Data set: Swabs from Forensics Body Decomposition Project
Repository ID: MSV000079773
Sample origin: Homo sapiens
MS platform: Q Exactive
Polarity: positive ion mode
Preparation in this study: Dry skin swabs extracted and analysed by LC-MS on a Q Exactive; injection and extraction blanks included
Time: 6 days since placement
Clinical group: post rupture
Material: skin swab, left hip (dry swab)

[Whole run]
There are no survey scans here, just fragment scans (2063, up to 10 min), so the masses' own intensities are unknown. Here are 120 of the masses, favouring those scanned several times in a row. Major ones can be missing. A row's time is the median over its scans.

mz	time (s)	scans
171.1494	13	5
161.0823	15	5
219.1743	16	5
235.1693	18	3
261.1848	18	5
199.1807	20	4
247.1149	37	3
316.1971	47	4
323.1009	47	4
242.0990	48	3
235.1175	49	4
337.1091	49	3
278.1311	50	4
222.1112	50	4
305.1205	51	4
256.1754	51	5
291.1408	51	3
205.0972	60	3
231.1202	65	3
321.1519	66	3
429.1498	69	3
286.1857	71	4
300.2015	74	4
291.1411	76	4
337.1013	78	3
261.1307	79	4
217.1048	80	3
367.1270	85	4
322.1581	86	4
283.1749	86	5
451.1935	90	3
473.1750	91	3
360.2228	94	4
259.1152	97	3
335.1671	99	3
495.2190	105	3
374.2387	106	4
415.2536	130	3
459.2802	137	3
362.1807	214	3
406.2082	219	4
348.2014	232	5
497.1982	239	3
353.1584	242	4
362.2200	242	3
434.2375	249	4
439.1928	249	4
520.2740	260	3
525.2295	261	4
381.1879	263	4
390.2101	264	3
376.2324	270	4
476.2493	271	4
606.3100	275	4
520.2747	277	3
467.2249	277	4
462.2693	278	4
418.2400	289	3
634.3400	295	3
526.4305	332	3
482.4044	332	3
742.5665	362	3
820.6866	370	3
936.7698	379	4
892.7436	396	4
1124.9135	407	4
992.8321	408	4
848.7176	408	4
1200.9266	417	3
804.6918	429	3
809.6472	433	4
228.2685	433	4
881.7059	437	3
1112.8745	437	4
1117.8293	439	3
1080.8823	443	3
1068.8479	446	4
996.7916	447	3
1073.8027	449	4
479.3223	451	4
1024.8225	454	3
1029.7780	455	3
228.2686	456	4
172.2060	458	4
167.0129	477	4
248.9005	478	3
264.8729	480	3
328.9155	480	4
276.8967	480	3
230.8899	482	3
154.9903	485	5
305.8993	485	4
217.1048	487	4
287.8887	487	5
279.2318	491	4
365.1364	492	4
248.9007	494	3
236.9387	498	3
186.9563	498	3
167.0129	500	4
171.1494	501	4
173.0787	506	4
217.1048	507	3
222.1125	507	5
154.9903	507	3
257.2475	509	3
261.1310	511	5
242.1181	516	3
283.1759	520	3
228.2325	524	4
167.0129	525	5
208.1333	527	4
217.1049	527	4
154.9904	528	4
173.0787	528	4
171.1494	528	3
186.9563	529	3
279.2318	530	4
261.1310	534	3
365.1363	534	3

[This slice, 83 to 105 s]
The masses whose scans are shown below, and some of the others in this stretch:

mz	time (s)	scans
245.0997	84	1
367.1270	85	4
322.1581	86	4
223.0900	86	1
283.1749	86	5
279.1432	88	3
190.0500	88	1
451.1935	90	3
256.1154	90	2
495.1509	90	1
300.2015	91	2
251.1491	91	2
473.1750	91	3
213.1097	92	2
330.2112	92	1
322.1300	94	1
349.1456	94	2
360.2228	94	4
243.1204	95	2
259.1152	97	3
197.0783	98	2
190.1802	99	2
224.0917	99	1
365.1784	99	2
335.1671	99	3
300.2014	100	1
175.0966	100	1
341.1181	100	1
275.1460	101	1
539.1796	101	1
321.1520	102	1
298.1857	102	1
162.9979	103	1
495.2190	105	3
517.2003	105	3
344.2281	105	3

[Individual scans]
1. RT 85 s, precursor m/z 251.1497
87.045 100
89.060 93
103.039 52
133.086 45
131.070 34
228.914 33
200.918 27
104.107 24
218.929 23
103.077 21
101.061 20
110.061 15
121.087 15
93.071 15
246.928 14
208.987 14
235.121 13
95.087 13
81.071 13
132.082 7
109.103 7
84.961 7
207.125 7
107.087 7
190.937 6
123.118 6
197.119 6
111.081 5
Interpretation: Likely formula C11H22O6 ([M+H]+, ion C11H23O6+).
Peaks:
- 81.071 C6H9+
- 87.045 C4H7O2+
- 89.060 C4H9O2+
- 93.071 C7H9+
- 95.087 C7H11+
- 101.061 C5H9O2+
- 103.039 C4H7O3+
- 103.077 C5H11O2+
- 107.087 C8H11+
- 109.103 C8H13+
- 111.081 C7H11O+
- 121.087 C5H13O3+
- 123.118 C9H15+
- 131.070 C6H11O3+
- 197.119 C11H17O3+ (loss of 3 H2O)
- 207.125 C9H19O5+ (loss of C2H4O)

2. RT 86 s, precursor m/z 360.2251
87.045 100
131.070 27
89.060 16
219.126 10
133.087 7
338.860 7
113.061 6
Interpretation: By mass alone: 89.060 C4H9O2+, 87.045 C4H7O2+. Often a marker: 89.060 (polyethylene glycol unit); isomers are possible.

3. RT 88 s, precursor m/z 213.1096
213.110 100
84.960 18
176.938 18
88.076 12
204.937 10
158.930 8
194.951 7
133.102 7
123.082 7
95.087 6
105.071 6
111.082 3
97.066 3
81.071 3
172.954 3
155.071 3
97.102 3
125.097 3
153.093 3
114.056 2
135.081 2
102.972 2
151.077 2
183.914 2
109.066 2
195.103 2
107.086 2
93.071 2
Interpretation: By mass alone: 97.102 C7H13+, 88.076 C4H10NO+.

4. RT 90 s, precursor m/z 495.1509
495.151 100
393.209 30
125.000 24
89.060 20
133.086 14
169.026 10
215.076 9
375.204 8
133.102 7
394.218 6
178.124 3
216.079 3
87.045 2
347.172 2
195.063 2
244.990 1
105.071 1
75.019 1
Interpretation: By mass alone: 89.060 C4H9O2+, 87.045 C4H7O2+. Often a marker: 89.060 (polyethylene glycol unit); isomers are possible.

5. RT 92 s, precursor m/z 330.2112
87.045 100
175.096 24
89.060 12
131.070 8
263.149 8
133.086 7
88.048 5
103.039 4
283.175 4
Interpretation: Likely formula C13H28O8 ([M+NH4]+, ion C13H32NO8+). This scan alone may not settle the call.
Peaks:
- 87.045 C4H7O2+
- 89.060 C4H9O2+
- 103.039 C4H7O3+
- 131.070 C6H11O3+
- 175.096 C8H15O4+
- 263.149 C12H23O6+
- 283.175 C12H27O7+ (loss of CH5NO)
Chance of each structure for C13H28O8 [M+NH4]+:
- 27% OCCOCCOCCOCCOCCOCC(O)CO
- 73% something else

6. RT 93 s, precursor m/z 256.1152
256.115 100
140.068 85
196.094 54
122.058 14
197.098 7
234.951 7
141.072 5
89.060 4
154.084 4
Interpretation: Ion formula probably C10H19NNaO5+.
Peaks:
- 89.060 C4H9O2+
- 122.058 C5H9NNaO+
- 140.068 C5H11NNaO2+
- 154.084 C6H13NNaO2+
- 196.094 C8H15NNaO3+ (loss of C2H4O2)
- 256.115 precursor

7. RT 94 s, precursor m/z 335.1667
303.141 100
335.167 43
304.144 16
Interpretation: Ion formula probably C13H28NaO8+. This ion alone may not settle the call.
Peaks:
- 303.141 C12H24NaO7+ (loss of CH4O)
- 335.167 precursor

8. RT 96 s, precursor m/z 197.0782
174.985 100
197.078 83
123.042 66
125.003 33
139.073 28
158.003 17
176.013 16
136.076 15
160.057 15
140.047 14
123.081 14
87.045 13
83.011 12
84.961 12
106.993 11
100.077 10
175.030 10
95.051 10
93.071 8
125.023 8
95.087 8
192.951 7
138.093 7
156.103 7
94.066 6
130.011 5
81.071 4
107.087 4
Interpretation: Likely formula C8H14O4 ([M+Na]+, ion C8H14NaO4+).

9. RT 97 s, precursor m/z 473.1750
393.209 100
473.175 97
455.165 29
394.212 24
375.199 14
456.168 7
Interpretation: Likely formula C16H35O12P ([M+Na]+, ion C16H35NaO12P+). This scan alone may not settle the call.
Peaks:
- 375.199 C16H32NaO8+ (loss of H3PO4)
- 393.209 C16H34NaO9+ (loss of HPO3)
- 455.165 C16H33NaO11P+ (loss of H2O)
- 473.175 precursor
Chance of each structure for C16H35O12P [M+Na]+:
- 14% O=P(O)(O)OCCOCCOCCOCCOCCOCCOCCOCCO (in silico)
- 86% something else

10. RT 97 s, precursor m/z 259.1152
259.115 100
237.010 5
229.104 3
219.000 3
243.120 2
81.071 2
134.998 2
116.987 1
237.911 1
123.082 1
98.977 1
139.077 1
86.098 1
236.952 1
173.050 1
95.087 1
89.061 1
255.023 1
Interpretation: Losses from the precursor: CH2O to 229.104. By mass alone: 95.087 C7H11+, 89.061 C4H9O2+, 86.098 C5H12N+, 81.071 C6H9+. Often a marker: 86.098 (leucine or isoleucine immonium); isomers are possible.

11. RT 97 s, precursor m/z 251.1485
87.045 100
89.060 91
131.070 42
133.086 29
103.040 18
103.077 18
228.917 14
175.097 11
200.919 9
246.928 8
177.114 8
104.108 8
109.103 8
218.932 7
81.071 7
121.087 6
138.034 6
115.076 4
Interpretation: Likely formula C11H22O6 ([M+H]+, ion C11H23O6+).
Peaks:
- 81.071 C6H9+
- 87.045 C4H7O2+
- 89.060 C4H9O2+
- 103.040 C4H7O3+
- 103.077 C5H11O2+
- 109.103 C8H13+
- 115.076 C6H11O2+
- 121.087 C5H13O3+
- 131.070 C6H11O3+
- 175.097 C8H15O4+ (loss of C3H8O2)
Chance of each structure for C11H22O6 [M+H]+:
- 21% methyl 3-[2-[2-(2-methoxyethoxy)ethoxy]ethoxy]propanoate, COCCOCCOCCOCCC(=O)OC
- 79% something else

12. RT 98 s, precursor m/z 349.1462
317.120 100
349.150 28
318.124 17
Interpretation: Likely formula C13H26O9 ([M+Na]+, ion C13H26NaO9+).
Peaks:
- 317.120 C12H22NaO8+ (loss of CH4O)
- 349.150 precursor

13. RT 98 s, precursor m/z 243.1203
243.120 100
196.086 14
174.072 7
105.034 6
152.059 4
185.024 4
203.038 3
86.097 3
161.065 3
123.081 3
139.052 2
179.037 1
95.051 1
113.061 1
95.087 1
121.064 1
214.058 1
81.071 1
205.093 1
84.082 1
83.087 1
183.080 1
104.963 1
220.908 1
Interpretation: By mass alone: 86.097 C5H12N+. Often a marker: 86.097 (leucine or isoleucine immonium); isomers are possible.

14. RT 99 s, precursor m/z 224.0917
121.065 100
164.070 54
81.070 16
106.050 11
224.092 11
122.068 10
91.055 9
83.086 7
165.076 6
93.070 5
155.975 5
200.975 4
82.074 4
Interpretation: Ion formula C11H14NO4+; adduct and structure open.
Peaks:
- 81.070 C6H9+
- 83.086 C6H11+
- 91.055 C7H7+
- 93.070 C7H9+
- 106.050 C3H8NO3+
- 121.065 C8H9O+
- 164.070 C9H10NO2+ (loss of C2H4O2)
- 224.092 precursor

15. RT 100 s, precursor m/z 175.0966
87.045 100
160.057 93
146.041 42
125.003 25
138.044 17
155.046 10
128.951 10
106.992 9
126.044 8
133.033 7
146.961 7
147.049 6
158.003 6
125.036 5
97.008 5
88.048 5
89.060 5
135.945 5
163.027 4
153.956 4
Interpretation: Appears at about the same time as scan 8, and the two masses fit one molecule, C8H14O4, as [M+Na]+ there and [M+H]+ here. That would make the ion C8H15O4+.

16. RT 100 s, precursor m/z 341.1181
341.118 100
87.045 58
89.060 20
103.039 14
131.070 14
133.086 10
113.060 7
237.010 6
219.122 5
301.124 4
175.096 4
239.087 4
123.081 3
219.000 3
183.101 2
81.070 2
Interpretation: By mass alone: 89.060 C4H9O2+, 87.045 C4H7O2+. Often a marker: 89.060 (polyethylene glycol unit); isomers are possible. Candidate ion formulas, none certain: C11H21N2O10+, score 0.17.

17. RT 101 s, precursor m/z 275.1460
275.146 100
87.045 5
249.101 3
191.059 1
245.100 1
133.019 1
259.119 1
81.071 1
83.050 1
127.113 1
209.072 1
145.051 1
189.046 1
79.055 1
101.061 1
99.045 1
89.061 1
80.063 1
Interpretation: Tentatively 2,5,8,11,14-Pentaoxahexadecan-16-ol, COCCOCCOCCOCCOCCO (C11H24O6, [M+Na]+). This ion alone may not settle the call.
Peaks:
- 79.055 C6H7+
- 81.071 C6H9+
- 83.050 C5H7O+
- 87.045 C4H7O2+
- 89.061 C4H9O2+
- 99.045 C5H7O2+
- 101.061 C5H9O2+
- 127.113 C8H15O+
- 145.051 C6H9O4+
- 245.100 C9H18NaO6+ (loss of C2H6)
- 275.146 precursor

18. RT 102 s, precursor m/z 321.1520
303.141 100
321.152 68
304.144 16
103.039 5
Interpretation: Losses from the precursor: H2O to 303.141. Candidate ion formulas, none certain: C21H21O3+, score 0.58. Top candidate: [M+H]+ of C21H20O3. Under C21H21O3+: fragments: 303.141 C21H19O2+, 103.039 C4H7O3+.

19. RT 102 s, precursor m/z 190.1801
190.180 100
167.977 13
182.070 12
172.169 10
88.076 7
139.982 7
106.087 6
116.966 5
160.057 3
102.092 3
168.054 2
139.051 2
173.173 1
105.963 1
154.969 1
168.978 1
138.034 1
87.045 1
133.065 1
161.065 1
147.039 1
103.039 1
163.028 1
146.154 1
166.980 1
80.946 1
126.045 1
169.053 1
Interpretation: Ion formula probably C10H24NO2+.

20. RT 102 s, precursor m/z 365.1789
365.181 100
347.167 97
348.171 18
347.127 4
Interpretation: Losses from the precursor: H2O to 347.167. Candidate ion formulas, none certain: C15H26N4NaO5+, score 0.10.

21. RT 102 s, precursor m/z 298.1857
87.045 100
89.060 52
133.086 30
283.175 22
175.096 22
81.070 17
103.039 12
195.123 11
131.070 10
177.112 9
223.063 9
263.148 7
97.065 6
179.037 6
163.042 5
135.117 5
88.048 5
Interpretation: Likely formula C12H24O7 ([M+NH4]+, ion C12H28NO7+).
Peaks:
- 81.070 C6H9+
- 87.045 C4H7O2+
- 89.060 C4H9O2+
- 97.065 C6H9O+
- 103.039 C4H7O3+
- 131.070 C6H11O3+
- 135.117 C10H15+
- 195.123 C8H19O5+
- 263.148 C12H23O6+ (loss of H2O + NH3)

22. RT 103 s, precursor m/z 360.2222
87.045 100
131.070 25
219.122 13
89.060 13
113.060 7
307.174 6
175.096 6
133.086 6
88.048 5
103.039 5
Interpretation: By mass alone: 89.060 C4H9O2+, 87.045 C4H7O2+. Candidate ion formulas, none certain: C18H34NO4S+, score 0.12.

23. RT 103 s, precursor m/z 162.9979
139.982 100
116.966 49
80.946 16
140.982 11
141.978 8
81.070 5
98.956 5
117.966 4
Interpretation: Likely inorganic or metal-containing ion.

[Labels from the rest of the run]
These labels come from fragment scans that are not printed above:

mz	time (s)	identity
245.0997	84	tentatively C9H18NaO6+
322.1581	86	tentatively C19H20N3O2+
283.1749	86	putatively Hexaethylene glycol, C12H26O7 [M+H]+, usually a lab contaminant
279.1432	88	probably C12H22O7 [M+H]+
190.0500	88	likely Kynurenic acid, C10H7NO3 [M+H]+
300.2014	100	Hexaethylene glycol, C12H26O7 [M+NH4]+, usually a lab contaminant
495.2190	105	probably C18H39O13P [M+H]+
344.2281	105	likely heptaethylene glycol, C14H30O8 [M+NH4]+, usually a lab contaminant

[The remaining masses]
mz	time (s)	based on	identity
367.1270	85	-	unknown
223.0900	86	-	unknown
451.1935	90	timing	probably [M+H]+ of the molecule that gives 473.1750 (C16H35O12P), in a PEG-type series, so probably a contaminant
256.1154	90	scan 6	tentatively C10H19NNaO5+
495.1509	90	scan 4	unknown
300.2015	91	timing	probably [M+NH4]+ of the molecule that gives 283.1749 (putatively Hexaethylene glycol), usually a lab contaminant
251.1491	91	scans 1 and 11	probably C11H22O6 [M+H]+
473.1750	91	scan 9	probably C16H35O12P [M+Na]+, in a PEG-type series, so probably a contaminant
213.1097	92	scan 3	unknown
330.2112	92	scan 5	probably C13H28O8 [M+NH4]+, in a PEG-type series, so probably a contaminant
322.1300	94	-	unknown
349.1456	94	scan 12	probably C13H26O9 [M+Na]+
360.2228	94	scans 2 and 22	unknown
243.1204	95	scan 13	unknown
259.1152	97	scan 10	unknown
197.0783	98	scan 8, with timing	probably [M+Na]+ of the molecule that gives 175.0966 (C8H14O4)
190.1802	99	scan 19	tentatively C10H24NO2+
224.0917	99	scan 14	C11H14NO4+
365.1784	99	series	likely an ethoxylated polymer, one of a series 44.026 Da apart in neutral mass
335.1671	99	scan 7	tentatively C13H28NaO8+, in a PEG-type series, so probably a contaminant
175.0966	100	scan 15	probably C8H14O4 [M+H]+ (the spectrum may be mixed)
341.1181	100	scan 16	unknown
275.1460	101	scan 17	tentatively 2,5,8,11,14-Pentaoxahexadecan-16-ol, C11H24O6 [M+Na]+, usually a lab contaminant
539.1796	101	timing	probably [M+2Na-H]+ of the molecule that gives 495.2190 (C18H39O13P)
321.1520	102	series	likely an ethoxylated polymer, one of a series 44.026 Da apart in neutral mass
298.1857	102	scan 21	probably C12H24O7 [M+NH4]+
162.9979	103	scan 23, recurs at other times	probably an inorganic or metal-containing ion (perhaps background, or a peak's tail)
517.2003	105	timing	probably [M+Na]+ of the molecule that gives 495.2190 (C18H39O13P)

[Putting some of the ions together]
- At 86 s, 2 masses probably come from one molecule, putatively Hexaethylene glycol (C12H26O7), usually a lab contaminant: 283.1749 [M+H]+ and 300.2015 [M+NH4]+.
- At 91 s, 2 masses probably come from one molecule, C16H35O12P, in a PEG-type series, so probably a contaminant: 473.1750 [M+Na]+ and 451.1935 [M+H]+.
- At 100 s, 2 masses probably come from one molecule, C8H14O4: 175.0966 [M+H]+ and 197.0783 [M+Na]+.
- At 105 s, 3 masses probably come from one molecule, C18H39O13P: 495.2190 [M+H]+, 517.2003 [M+Na]+ and 539.1796 [M+2Na-H]+.